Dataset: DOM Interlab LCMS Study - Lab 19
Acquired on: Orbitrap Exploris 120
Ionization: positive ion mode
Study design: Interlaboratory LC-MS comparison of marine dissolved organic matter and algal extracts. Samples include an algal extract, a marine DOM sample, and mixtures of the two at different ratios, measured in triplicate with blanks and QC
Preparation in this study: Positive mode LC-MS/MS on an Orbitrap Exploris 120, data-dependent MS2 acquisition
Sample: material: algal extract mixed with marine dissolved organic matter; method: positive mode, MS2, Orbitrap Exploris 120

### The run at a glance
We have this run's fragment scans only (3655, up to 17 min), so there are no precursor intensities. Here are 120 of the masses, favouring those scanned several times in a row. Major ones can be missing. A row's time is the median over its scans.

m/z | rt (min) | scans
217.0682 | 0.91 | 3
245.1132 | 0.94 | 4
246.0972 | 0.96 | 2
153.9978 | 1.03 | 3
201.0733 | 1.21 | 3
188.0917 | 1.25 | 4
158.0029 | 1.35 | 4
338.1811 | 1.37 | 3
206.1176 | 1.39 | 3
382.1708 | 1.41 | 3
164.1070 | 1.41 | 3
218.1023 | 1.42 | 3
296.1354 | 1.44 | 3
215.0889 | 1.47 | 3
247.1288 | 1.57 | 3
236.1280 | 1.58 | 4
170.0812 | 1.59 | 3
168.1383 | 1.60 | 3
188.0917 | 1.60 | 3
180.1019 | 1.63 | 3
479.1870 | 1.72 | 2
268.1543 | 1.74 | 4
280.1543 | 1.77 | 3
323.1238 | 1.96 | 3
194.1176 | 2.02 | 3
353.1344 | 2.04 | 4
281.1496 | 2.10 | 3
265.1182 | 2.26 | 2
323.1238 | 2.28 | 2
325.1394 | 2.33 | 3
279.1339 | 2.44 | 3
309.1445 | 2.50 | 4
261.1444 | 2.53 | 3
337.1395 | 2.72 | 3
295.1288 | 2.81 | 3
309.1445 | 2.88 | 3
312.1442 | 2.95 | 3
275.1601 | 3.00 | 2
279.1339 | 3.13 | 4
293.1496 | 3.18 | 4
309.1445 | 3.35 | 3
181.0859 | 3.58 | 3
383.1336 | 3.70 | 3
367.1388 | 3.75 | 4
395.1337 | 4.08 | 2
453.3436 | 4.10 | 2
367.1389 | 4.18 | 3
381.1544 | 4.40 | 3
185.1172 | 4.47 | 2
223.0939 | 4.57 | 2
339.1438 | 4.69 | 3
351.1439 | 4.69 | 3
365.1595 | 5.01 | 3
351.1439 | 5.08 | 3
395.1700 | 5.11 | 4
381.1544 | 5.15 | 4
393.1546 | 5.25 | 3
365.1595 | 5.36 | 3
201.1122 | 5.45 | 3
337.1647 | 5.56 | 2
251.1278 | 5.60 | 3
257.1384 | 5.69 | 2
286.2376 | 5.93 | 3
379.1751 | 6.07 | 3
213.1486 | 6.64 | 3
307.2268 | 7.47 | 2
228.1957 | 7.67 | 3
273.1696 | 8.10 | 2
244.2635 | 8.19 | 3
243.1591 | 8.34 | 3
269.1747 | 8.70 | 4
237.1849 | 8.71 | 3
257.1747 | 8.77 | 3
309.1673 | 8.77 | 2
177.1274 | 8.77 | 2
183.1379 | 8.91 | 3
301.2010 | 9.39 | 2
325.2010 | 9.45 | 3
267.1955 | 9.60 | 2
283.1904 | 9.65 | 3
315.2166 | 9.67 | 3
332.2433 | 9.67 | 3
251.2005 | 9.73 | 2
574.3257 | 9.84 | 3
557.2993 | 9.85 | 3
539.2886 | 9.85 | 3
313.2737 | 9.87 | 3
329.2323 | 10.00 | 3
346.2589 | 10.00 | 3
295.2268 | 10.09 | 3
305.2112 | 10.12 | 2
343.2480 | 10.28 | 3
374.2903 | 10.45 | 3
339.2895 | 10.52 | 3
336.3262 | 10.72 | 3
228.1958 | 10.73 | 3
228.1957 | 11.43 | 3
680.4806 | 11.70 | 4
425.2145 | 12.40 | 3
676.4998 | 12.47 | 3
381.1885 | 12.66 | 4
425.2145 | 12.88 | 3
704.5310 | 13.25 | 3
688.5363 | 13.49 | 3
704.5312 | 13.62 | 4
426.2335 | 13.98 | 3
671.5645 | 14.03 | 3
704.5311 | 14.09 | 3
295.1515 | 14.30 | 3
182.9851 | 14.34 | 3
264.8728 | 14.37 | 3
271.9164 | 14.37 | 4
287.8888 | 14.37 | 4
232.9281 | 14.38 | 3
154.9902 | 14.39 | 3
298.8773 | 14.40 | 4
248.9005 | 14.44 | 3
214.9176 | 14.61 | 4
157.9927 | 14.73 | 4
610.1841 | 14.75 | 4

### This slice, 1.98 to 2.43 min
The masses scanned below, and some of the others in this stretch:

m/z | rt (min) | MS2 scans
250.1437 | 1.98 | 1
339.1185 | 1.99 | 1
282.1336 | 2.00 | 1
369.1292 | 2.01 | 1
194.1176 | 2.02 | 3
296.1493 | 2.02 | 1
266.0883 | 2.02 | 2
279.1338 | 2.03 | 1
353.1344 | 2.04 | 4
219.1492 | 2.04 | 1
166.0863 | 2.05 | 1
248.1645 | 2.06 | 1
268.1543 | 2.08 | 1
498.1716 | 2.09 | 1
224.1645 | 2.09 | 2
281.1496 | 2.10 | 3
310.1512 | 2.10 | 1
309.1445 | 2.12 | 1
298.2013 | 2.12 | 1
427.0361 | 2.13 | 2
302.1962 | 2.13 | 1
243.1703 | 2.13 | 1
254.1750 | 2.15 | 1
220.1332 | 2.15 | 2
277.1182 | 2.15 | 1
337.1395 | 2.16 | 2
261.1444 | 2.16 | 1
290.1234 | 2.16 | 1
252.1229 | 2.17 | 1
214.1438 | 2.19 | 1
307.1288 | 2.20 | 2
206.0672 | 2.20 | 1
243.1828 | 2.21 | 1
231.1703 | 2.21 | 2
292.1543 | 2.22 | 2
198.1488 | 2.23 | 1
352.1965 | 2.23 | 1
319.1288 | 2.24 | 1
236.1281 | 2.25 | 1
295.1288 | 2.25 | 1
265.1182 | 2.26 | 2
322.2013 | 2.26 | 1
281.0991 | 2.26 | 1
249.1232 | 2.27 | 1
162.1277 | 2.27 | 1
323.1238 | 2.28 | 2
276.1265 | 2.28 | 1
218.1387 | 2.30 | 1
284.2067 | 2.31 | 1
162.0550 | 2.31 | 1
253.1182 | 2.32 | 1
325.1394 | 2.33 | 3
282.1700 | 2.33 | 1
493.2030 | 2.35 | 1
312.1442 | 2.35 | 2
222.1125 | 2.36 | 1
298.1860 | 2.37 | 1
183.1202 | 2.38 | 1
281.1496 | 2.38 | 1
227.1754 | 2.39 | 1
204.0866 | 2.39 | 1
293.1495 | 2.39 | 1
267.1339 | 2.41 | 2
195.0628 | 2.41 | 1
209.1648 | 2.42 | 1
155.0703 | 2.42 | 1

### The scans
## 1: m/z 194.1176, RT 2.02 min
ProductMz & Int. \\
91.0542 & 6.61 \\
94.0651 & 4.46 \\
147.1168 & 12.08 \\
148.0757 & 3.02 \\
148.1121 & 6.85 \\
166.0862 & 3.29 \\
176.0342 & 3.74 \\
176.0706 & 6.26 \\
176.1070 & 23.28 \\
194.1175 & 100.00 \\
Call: Composition C11H16NO2+; not identified further.
Annotated peaks: 91.0542 C7H7+; 94.0651 C6H8N+; 148.0757 C9H10NO+; 148.1121 C10H14N+; 166.0862 C9H12NO2+; 176.1070 C11H14NO+; 194.1175 precursor

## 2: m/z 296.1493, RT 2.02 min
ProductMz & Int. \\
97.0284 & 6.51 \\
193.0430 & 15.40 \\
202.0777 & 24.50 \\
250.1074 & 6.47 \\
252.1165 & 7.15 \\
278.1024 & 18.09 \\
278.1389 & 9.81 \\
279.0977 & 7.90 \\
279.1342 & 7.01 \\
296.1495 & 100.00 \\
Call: Composition C15H22NO5+; not identified further. This scan alone may not settle the call.

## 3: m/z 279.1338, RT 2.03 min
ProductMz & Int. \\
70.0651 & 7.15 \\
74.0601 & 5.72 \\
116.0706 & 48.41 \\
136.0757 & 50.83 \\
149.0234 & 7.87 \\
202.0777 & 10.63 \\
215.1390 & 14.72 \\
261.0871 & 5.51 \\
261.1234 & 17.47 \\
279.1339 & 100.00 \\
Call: Level 3: C14H18N2O4 | [M+H]+ | tyrosyl-proline or isomer | NC(Cc1ccc(O)cc1)C(=O)N1CCCC1C(=O)O. (Organic acids and derivatives / Carboxylic acids and derivatives).
Annotated peaks: 70.0651 C4H8N+; 116.0706 C5H10NO2+; 136.0757 C8H10NO+; 149.0234 C8H5O3+; 279.1339 precursor

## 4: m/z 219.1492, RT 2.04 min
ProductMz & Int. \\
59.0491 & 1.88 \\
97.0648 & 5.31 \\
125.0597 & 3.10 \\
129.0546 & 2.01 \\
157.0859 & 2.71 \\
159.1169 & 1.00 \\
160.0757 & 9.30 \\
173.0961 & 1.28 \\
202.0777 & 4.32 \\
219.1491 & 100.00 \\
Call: Composition C13H19N2O+; not identified further.
Annotated peaks: 59.0491 C3H7O+; 97.0648 C6H9O+; 159.1169 C12H15+; 160.0757 C10H10NO+; 173.0961 C12H13O+; 219.1491 precursor

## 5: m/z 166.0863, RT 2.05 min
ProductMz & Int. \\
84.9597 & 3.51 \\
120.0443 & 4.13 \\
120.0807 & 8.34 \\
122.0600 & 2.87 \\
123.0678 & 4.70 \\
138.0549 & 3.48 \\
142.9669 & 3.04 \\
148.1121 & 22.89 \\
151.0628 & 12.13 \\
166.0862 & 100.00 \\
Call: Composition C9H12NO2+; not identified further.
Annotated peaks: 120.0443 C7H6NO+; 120.0807 C8H10N+; 122.0600 C7H8NO+; 138.0549 C7H8NO2+; 151.0628 C8H9NO2+•; 166.0862 precursor

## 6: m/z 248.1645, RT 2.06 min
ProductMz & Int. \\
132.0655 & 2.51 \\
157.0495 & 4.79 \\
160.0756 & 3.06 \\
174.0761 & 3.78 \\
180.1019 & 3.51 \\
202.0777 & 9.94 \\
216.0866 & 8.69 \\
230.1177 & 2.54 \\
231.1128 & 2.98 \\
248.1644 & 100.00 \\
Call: Tentative composition C15H22NO2+.

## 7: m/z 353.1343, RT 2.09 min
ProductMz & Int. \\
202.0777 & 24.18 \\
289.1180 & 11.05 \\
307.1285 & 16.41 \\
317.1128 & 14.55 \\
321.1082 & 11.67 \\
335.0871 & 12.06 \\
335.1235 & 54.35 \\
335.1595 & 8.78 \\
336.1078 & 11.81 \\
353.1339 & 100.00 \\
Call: Composition C16H21N2O7+; not identified further.
Annotated peaks: 289.1180 C15H17N2O4+; 307.1285 C15H19N2O5+; 317.1128 C16H17N2O5+; 321.1082 C15H17N2O6+; 335.1235 C16H19N2O6+; 336.1078 C16H18NO7+; 353.1339 precursor

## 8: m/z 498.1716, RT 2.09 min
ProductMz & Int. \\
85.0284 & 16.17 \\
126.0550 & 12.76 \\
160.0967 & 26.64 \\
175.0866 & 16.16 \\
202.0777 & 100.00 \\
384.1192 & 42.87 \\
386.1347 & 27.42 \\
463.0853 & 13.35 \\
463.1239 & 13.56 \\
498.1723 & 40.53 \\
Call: By mass alone: 160.0967 C7H14NO3+, 126.0550 C6H8NO2+, 85.0284 C4H5O2+. No confident formula. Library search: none.

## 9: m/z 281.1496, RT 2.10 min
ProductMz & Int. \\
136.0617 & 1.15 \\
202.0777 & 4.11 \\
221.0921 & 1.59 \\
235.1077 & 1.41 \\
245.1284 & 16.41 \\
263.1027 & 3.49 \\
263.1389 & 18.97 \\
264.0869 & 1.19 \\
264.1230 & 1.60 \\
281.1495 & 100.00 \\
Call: Composition C14H21N2O4+; not identified further.
Chance of each structure for C14H20N2O4 [M+H]+: 16% NCCCC(NC(Cc1ccccc1)C(=O)O)C(=O)O; 9% 2,5-bis(propylamino)terephthalic acid, CCCNc1cc(C(=O)O)c(NCCC)cc1C(=O)O; 75% other
Annotated peaks: 221.0921 C11H13N2O3+; 235.1077 C12H15N2O3+; 245.1284 C14H17N2O2+; 263.1389 C14H19N2O3+; 264.1230 C14H18NO4+; 281.1495 precursor

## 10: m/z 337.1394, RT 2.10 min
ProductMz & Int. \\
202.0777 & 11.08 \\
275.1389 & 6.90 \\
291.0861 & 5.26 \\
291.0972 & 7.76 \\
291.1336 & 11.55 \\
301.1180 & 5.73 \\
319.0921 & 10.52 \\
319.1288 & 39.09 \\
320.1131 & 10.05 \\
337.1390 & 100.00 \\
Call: Tentative composition C16H21N2O6+.
Annotated peaks: 275.1389 C15H19N2O3+; 291.0861 C15H15O6+; 291.0972 C14H15N2O5+; 291.1336 C15H19N2O4+; 301.1180 C16H17N2O4+; 319.1288 C16H19N2O5+; 320.1131 C16H18NO6+; 337.1390 precursor

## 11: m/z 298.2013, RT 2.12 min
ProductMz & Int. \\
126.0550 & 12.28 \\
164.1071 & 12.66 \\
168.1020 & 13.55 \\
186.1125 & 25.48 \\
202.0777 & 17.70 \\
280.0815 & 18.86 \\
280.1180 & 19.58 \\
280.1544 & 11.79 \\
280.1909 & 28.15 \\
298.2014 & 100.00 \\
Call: Composition C16H28NO4+; not identified further. This scan alone may not settle the call.

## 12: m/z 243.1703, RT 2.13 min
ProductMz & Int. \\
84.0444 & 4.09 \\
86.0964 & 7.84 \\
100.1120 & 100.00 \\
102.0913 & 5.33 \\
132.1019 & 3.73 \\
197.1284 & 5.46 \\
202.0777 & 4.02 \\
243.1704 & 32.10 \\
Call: C12H23N2O3+; most likely C12H22N2O3 as [M+H]+. No structure assigned. Likely class: Carboxylic acids and derivatives.
Annotated peaks: 84.0444 C4H6NO+; 86.0964 C5H12N+; 100.1120 C6H14N+; 102.0913 C5H12NO+; 197.1284 C10H17N2O2+; 243.1704 precursor

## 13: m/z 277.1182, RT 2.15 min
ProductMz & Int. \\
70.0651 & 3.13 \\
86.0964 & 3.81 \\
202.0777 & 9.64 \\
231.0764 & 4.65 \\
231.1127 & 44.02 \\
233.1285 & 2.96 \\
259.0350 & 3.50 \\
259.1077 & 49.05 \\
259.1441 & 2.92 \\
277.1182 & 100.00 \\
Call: Composition C14H17N2O4+; not identified further.
Annotated peaks: 70.0651 C4H8N+; 86.0964 C5H12N+; 231.0764 C12H11N2O3+; 231.1127 C13H15N2O2+; 233.1285 C13H17N2O2+; 259.1077 C14H15N2O3+; 277.1182 precursor

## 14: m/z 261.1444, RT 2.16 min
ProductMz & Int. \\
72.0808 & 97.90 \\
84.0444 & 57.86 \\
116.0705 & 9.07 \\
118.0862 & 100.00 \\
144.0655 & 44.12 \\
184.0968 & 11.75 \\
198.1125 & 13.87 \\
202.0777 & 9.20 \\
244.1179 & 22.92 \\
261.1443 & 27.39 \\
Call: C11H21N2O5+; most likely C11H20N2O5 as [M+H]+. No structure assigned. Likely class: Carboxylic acids and derivatives.
Chance of each structure for C11H20N2O5 [M+H]+: 12% COC(=O)C(N)CCC(=O)NC(C(=O)O)C(C)C (in silico); 88% other
Annotated peaks: 72.0808 C4H10N+; 84.0444 C4H6NO+; 116.0705 C5H10NO2+; 118.0862 C5H12NO2+; 144.0655 C6H10NO3+; 184.0968 C9H14NO3+; 198.1125 C10H16NO3+; 244.1179 C11H18NO5+; 261.1443 precursor

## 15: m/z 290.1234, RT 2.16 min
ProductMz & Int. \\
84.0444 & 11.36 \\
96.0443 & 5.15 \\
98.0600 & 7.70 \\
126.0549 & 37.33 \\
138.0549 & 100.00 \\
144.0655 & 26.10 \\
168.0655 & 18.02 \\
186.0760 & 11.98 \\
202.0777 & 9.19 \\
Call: Composition C12H20NO7+; not identified further. Likely class: Organooxygen compounds.
Chance of each structure for C12H19NO7 [M+H]+: 13% C=C(C)C(=O)OC1OC(CO)C(O)C(O)C1NC(C)=O; 4% CC(=O)N(C(=O)C1CC1)C1C(O)OC(CO)C(O)C1O (in silico); 3% C=C(C)C(=O)OCC1OC(O)C(NC(C)=O)C(O)C1O; 80% other
Annotated peaks: 84.0444 C4H6NO+; 96.0443 C5H6NO+; 98.0600 C5H8NO+; 126.0549 C6H8NO2+; 138.0549 C7H8NO2+; 144.0655 C6H10NO3+; 168.0655 C8H10NO3+; 186.0760 C8H12NO4+

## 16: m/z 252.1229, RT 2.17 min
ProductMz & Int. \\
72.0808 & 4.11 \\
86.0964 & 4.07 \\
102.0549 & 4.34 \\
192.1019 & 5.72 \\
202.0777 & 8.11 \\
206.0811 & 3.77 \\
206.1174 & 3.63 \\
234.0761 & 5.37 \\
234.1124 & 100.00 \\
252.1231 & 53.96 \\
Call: Composition C13H18NO4+; not identified further.
Annotated peaks: 72.0808 C4H10N+; 86.0964 C5H12N+; 102.0549 C4H8NO2+; 192.1019 C11H14NO2+; 234.1124 C13H16NO3+; 252.1231 precursor

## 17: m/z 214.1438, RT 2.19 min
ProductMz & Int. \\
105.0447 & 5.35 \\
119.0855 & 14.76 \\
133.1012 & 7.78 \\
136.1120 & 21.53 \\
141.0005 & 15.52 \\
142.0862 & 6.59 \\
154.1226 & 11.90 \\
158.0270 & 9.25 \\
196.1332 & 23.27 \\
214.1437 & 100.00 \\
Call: C11H20NO3+; most likely C11H19NO3 as [M+H]+. No structure assigned.
Annotated peaks: 119.0855 C9H11+; 133.1012 C10H13+; 136.1120 C9H14N+; 142.0862 C7H12NO2+; 154.1226 C9H16NO+; 196.1332 C11H18NO2+; 214.1437 precursor

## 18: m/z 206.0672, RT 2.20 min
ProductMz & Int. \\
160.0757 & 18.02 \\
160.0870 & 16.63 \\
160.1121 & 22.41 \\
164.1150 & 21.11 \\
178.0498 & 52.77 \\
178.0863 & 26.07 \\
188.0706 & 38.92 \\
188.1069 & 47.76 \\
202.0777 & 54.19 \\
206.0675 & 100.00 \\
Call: Tentative composition C8H8N5O2+. The call may need more than this one scan.

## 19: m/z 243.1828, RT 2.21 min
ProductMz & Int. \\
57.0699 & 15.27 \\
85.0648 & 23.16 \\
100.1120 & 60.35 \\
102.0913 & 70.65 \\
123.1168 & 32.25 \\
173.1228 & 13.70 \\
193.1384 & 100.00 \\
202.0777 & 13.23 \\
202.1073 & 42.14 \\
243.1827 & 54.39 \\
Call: By mass alone: 123.1168 C9H15+, 102.0913 C5H12NO+, 100.1120 C6H14N+, 57.0699 C4H9+. No confident formula. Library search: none.

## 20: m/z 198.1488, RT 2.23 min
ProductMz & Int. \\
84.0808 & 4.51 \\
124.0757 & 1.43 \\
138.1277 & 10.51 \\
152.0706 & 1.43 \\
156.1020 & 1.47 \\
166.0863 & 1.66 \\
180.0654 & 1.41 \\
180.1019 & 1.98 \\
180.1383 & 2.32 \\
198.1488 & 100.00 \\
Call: Composition C11H20NO2+; not identified further.
Annotated peaks: 84.0808 C5H10N+; 124.0757 C7H10NO+; 138.1277 C9H16N+; 156.1020 C8H14NO2+; 180.1383 C11H18NO+; 198.1488 precursor

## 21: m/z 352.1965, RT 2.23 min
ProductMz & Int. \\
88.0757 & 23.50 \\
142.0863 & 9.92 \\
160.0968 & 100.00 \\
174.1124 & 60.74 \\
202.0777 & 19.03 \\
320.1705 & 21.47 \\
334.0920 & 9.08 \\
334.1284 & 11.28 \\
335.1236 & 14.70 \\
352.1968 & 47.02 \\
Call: C15H30NO8+; most likely C15H29NO8 as [M+H]+. No structure assigned. Likely class: Organooxygen compounds.
Annotated peaks: 88.0757 C4H10NO+; 142.0863 C7H12NO2+; 160.0968 C7H14NO3+; 174.1124 C8H16NO3+; 320.1705 C14H26NO7+; 352.1968 precursor

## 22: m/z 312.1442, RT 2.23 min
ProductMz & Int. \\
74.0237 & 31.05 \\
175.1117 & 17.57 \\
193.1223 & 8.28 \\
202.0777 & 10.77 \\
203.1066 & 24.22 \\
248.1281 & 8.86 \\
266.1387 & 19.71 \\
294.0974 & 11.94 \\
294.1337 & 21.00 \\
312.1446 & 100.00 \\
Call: C15H22NO6+; most likely C15H21NO6 as [M+H]+. No structure assigned.
Chance of each structure for C15H21NO6 [M+H]+: 28% Domoic acid, CC(=CC=CC(C)C(=O)O)C1CNC(C(=O)O)C1CC(=O)O; 72% other
Annotated peaks: 74.0237 C2H4NO2+; 175.1117 C12H15O+; 193.1223 C12H17O2+; 203.1066 C13H15O2+; 248.1281 C14H18NO3+; 266.1387 C14H20NO4+; 294.1337 C15H20NO5+; 312.1446 precursor

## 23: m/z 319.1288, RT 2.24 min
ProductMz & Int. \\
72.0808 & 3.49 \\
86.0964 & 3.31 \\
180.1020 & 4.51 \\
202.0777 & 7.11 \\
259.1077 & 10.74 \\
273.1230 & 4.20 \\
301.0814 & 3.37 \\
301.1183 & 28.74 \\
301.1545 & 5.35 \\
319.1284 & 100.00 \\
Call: Tentative composition C16H19N2O5+.
Annotated peaks: 72.0808 C4H10N+; 86.0964 C5H12N+; 180.1020 C10H14NO2+; 259.1077 C14H15N2O3+; 273.1230 C15H17N2O3+; 301.1183 C16H17N2O4+; 319.1284 precursor

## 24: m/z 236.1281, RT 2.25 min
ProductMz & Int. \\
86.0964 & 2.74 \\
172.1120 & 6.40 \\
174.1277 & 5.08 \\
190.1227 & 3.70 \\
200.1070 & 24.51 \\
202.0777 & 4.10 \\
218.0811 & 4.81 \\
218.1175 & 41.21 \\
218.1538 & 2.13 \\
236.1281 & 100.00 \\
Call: C13H18NO3+; most likely C13H17NO3 as [M+H]+. No structure assigned.
Chance of each structure for C13H17NO3 [M+H]+: 8% Virosine B, O=C1C=C2CC3C(O)CC2(O1)C1CCCCN31; 4% O=C1C=C2CC(O)C3CC2(O1)C1CCCCN31; 88% other
Annotated peaks: 86.0964 C5H12N+; 172.1120 C12H14N+; 174.1277 C12H16N+; 190.1227 C12H16NO+; 200.1070 C13H14NO+; 218.1175 C13H16NO2+; 236.1281 precursor

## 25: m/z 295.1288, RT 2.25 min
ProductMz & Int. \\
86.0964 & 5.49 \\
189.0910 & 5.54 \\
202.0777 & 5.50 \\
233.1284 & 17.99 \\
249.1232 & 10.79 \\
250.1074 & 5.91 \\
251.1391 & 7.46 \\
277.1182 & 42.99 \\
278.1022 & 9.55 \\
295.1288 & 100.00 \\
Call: Composition C14H19N2O5+; not identified further.
Annotated peaks: 86.0964 C5H12N+; 189.0910 C12H13O2+; 233.1284 C13H17N2O2+; 249.1232 C13H17N2O3+; 250.1074 C13H16NO4+; 251.1391 C13H19N2O3+; 277.1182 C14H17N2O4+; 278.1022 C14H16NO5+; 295.1288 precursor

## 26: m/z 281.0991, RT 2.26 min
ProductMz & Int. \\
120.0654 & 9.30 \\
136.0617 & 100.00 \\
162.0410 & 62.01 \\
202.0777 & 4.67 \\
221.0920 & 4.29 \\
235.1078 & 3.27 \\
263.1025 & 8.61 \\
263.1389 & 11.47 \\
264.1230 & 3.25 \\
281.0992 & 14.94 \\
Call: Tentatively 3-hydroxy-2-(7H-purin-6-ylcarbamoylamino)butanoic acid, CC(O)C(NC(=O)Nc1ncnc2nc[nH]c12)C(=O)O (C10H12N6O4, [M+H]+).
Chance of each structure for C10H12N6O4 [M+H]+: 63% 3-hydroxy-2-(7H-purin-6-ylcarbamoylamino)butanoic acid, CC(O)C(NC(=O)Nc1ncnc2nc[nH]c12)C(=O)O; 37% other
Annotated peaks: 120.0654 C4H10NO3+; 136.0617 C5H6N5+; 162.0410 C6H4N5O+; 281.0992 precursor

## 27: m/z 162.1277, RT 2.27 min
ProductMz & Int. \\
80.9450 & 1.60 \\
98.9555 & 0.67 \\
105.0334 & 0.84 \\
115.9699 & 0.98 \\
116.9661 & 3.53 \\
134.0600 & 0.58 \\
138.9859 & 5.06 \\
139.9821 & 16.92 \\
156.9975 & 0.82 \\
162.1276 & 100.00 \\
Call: Reads as inorganic or metal-containing ion.

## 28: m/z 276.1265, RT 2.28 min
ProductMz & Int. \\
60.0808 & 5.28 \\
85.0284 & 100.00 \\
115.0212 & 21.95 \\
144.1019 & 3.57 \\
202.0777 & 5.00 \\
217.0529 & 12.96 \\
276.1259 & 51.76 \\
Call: Tentative composition C12H22NO4S+.
Annotated peaks: 60.0808 C3H10N+; 85.0284 C4H5O2+; 115.0212 C5H7OS+; 217.0529 C9H13O4S+; 276.1259 precursor

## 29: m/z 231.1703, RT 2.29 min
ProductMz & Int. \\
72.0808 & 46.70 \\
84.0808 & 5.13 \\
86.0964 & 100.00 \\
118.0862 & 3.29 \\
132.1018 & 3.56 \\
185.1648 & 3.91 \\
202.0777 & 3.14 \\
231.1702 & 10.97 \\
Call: Tentatively H-Ile-Val-OH, CCC(C)C(N)C(=O)NC(C(=O)O)C(C)C or a related isomer (C11H22N2O3, [M+H]+). Likely class: Carboxylic acids and derivatives.
Annotated peaks: 72.0808 C4H10N+; 84.0808 C5H10N+; 86.0964 C5H12N+; 231.1702 precursor

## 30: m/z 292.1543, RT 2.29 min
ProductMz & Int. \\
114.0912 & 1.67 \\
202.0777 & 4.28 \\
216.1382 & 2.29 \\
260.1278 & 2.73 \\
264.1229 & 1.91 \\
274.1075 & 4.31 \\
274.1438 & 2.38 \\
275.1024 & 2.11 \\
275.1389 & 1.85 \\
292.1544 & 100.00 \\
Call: Tentative composition C16H22NO4+.
Annotated peaks: 114.0912 C6H12NO+; 216.1382 C14H18NO+; 260.1278 C15H18NO3+; 264.1229 C14H18NO4+; 274.1438 C16H20NO3+; 292.1544 precursor

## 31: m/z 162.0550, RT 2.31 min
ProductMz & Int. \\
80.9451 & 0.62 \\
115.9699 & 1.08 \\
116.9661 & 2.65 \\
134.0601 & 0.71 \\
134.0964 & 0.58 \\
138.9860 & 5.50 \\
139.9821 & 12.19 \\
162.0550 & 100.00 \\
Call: Tentative composition C9H8NO2+. The call may need more than this one scan.

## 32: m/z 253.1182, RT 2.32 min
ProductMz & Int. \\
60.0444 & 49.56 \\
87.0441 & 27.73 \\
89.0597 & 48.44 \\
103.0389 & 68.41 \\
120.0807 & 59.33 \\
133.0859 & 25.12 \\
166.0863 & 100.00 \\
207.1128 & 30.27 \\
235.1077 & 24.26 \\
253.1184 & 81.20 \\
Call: Tentatively Ser-phe, NC(CO)C(=O)NC(Cc1ccccc1)C(=O)O or a related isomer (C12H16N2O4, [M+H]+). Likely class: Carboxylic acids and derivatives.
Annotated peaks: 60.0444 C2H6NO+; 87.0441 C4H7O2+; 89.0597 C4H9O2+; 103.0389 C4H7O3+; 120.0807 C8H10N+; 133.0859 C6H13O3+; 166.0863 C9H12NO2+; 207.1128 C11H15N2O2+; 235.1077 C12H15N2O3+; 253.1184 precursor

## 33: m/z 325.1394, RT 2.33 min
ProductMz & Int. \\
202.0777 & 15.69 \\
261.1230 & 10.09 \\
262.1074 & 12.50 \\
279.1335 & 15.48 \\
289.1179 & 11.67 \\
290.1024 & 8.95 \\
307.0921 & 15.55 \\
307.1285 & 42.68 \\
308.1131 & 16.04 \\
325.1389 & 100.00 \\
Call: C15H21N2O6+; most likely C15H20N2O6 as [M+H]+. No structure assigned.
Annotated peaks: 261.1230 C14H17N2O3+; 262.1074 C14H16NO4+; 279.1335 C14H19N2O4+; 289.1179 C15H17N2O4+; 290.1024 C15H16NO5+; 307.1285 C15H19N2O5+; 308.1131 C15H18NO6+; 325.1389 precursor

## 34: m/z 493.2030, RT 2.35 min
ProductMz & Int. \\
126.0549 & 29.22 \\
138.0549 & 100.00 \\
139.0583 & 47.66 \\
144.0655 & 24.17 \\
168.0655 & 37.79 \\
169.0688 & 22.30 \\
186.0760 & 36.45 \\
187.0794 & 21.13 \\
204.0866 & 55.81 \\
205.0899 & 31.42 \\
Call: C20H33N2O12+; most likely C20H32N2O12 as [M+H]+. No structure assigned. Likely class: Organooxygen compounds.
Annotated peaks: 126.0549 C6H8NO2+; 138.0549 C7H8NO2+; 144.0655 C6H10NO3+; 168.0655 C8H10NO3+; 186.0760 C8H12NO4+; 204.0866 C8H14NO5+

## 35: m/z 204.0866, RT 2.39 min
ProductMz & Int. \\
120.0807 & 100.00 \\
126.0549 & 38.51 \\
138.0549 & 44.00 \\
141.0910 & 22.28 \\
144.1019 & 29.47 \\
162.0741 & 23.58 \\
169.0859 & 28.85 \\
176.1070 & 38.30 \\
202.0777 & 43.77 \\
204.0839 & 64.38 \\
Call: Composition C8H14NO5+; not identified further.

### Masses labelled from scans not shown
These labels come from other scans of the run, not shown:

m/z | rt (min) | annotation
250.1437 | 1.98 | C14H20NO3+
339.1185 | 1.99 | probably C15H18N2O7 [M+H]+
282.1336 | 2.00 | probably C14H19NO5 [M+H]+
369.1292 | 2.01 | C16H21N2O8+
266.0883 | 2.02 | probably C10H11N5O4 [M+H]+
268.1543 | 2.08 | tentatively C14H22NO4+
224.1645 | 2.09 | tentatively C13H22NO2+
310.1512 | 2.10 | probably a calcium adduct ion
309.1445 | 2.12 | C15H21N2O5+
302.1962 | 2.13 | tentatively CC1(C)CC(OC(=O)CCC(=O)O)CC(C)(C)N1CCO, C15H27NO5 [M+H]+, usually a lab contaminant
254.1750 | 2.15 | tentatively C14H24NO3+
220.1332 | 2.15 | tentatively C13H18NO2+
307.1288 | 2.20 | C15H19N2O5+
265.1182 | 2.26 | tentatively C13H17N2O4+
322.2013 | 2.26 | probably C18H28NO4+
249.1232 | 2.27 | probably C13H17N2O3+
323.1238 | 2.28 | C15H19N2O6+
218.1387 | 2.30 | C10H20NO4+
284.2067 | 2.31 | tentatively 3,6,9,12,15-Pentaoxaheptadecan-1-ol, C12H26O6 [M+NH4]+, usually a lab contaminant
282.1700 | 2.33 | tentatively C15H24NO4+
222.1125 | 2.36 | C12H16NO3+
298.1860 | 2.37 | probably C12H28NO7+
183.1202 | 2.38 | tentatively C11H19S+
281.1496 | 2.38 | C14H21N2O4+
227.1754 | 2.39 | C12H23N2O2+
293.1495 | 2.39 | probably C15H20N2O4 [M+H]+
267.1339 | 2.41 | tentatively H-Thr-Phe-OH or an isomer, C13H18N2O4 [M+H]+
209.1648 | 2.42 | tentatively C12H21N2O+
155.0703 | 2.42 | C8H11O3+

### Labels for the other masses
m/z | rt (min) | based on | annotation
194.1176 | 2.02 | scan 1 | C11H16NO2+
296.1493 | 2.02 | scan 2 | probably C15H22NO5+
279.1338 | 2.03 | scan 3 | tentatively tyrosyl-proline or an isomer, C14H18N2O4 [M+H]+
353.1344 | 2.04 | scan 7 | C16H21N2O7+
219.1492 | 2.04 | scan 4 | C13H19N2O+
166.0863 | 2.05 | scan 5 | C9H12NO2+
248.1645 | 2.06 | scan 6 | tentatively C15H22NO2+
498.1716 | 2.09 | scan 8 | not assigned
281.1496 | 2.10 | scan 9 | C14H21N2O4+
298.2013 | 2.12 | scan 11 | probably C16H28NO4+
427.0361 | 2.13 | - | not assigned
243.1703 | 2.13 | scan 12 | probably C12H22N2O3 [M+H]+
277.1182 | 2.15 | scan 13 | C14H17N2O4+
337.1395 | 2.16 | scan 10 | tentatively C16H21N2O6+
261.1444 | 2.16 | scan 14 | probably C11H20N2O5 [M+H]+
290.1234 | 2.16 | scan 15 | C12H20NO7+
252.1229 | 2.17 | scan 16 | C13H18NO4+
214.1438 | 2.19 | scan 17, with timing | probably [M+H-NH3]+ of the molecule that gives 231.1703 (tentatively H-Ile-Val-OH or an isomer)
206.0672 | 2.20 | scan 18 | tentatively C8H8N5O2+
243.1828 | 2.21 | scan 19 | not assigned
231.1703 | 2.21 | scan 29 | tentatively H-Ile-Val-OH or an isomer, C11H22N2O3 [M+H]+
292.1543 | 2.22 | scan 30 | tentatively C16H22NO4+
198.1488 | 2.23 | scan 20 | C11H20NO2+
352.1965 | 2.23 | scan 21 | probably C15H29NO8 [M+H]+
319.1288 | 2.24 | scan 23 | tentatively C16H19N2O5+
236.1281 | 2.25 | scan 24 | probably C13H17NO3 [M+H]+
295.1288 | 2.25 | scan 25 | C14H19N2O5+
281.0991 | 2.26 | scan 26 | tentatively 3-hydroxy-2-(7H-purin-6-ylcarbamoylamino)butanoic acid, C10H12N6O4 [M+H]+
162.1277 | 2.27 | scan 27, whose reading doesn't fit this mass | not assigned
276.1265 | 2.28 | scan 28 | tentatively C12H22NO4S+
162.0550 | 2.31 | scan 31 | tentatively C9H8NO2+
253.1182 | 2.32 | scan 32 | tentatively Ser-phe or an isomer, C12H16N2O4 [M+H]+
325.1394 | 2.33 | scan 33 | probably C15H20N2O6 [M+H]+
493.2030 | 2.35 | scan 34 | probably C20H32N2O12 [M+H]+
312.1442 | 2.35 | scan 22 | probably C15H21NO6 [M+H]+
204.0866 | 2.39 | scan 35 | probably C8H14NO5+
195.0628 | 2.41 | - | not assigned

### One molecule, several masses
- At 2.21 min, 2 masses probably come from one molecule, tentatively H-Ile-Val-OH or an isomer (C11H22N2O3): 231.1703 [M+H]+ and 214.1438 [M+H-NH3]+.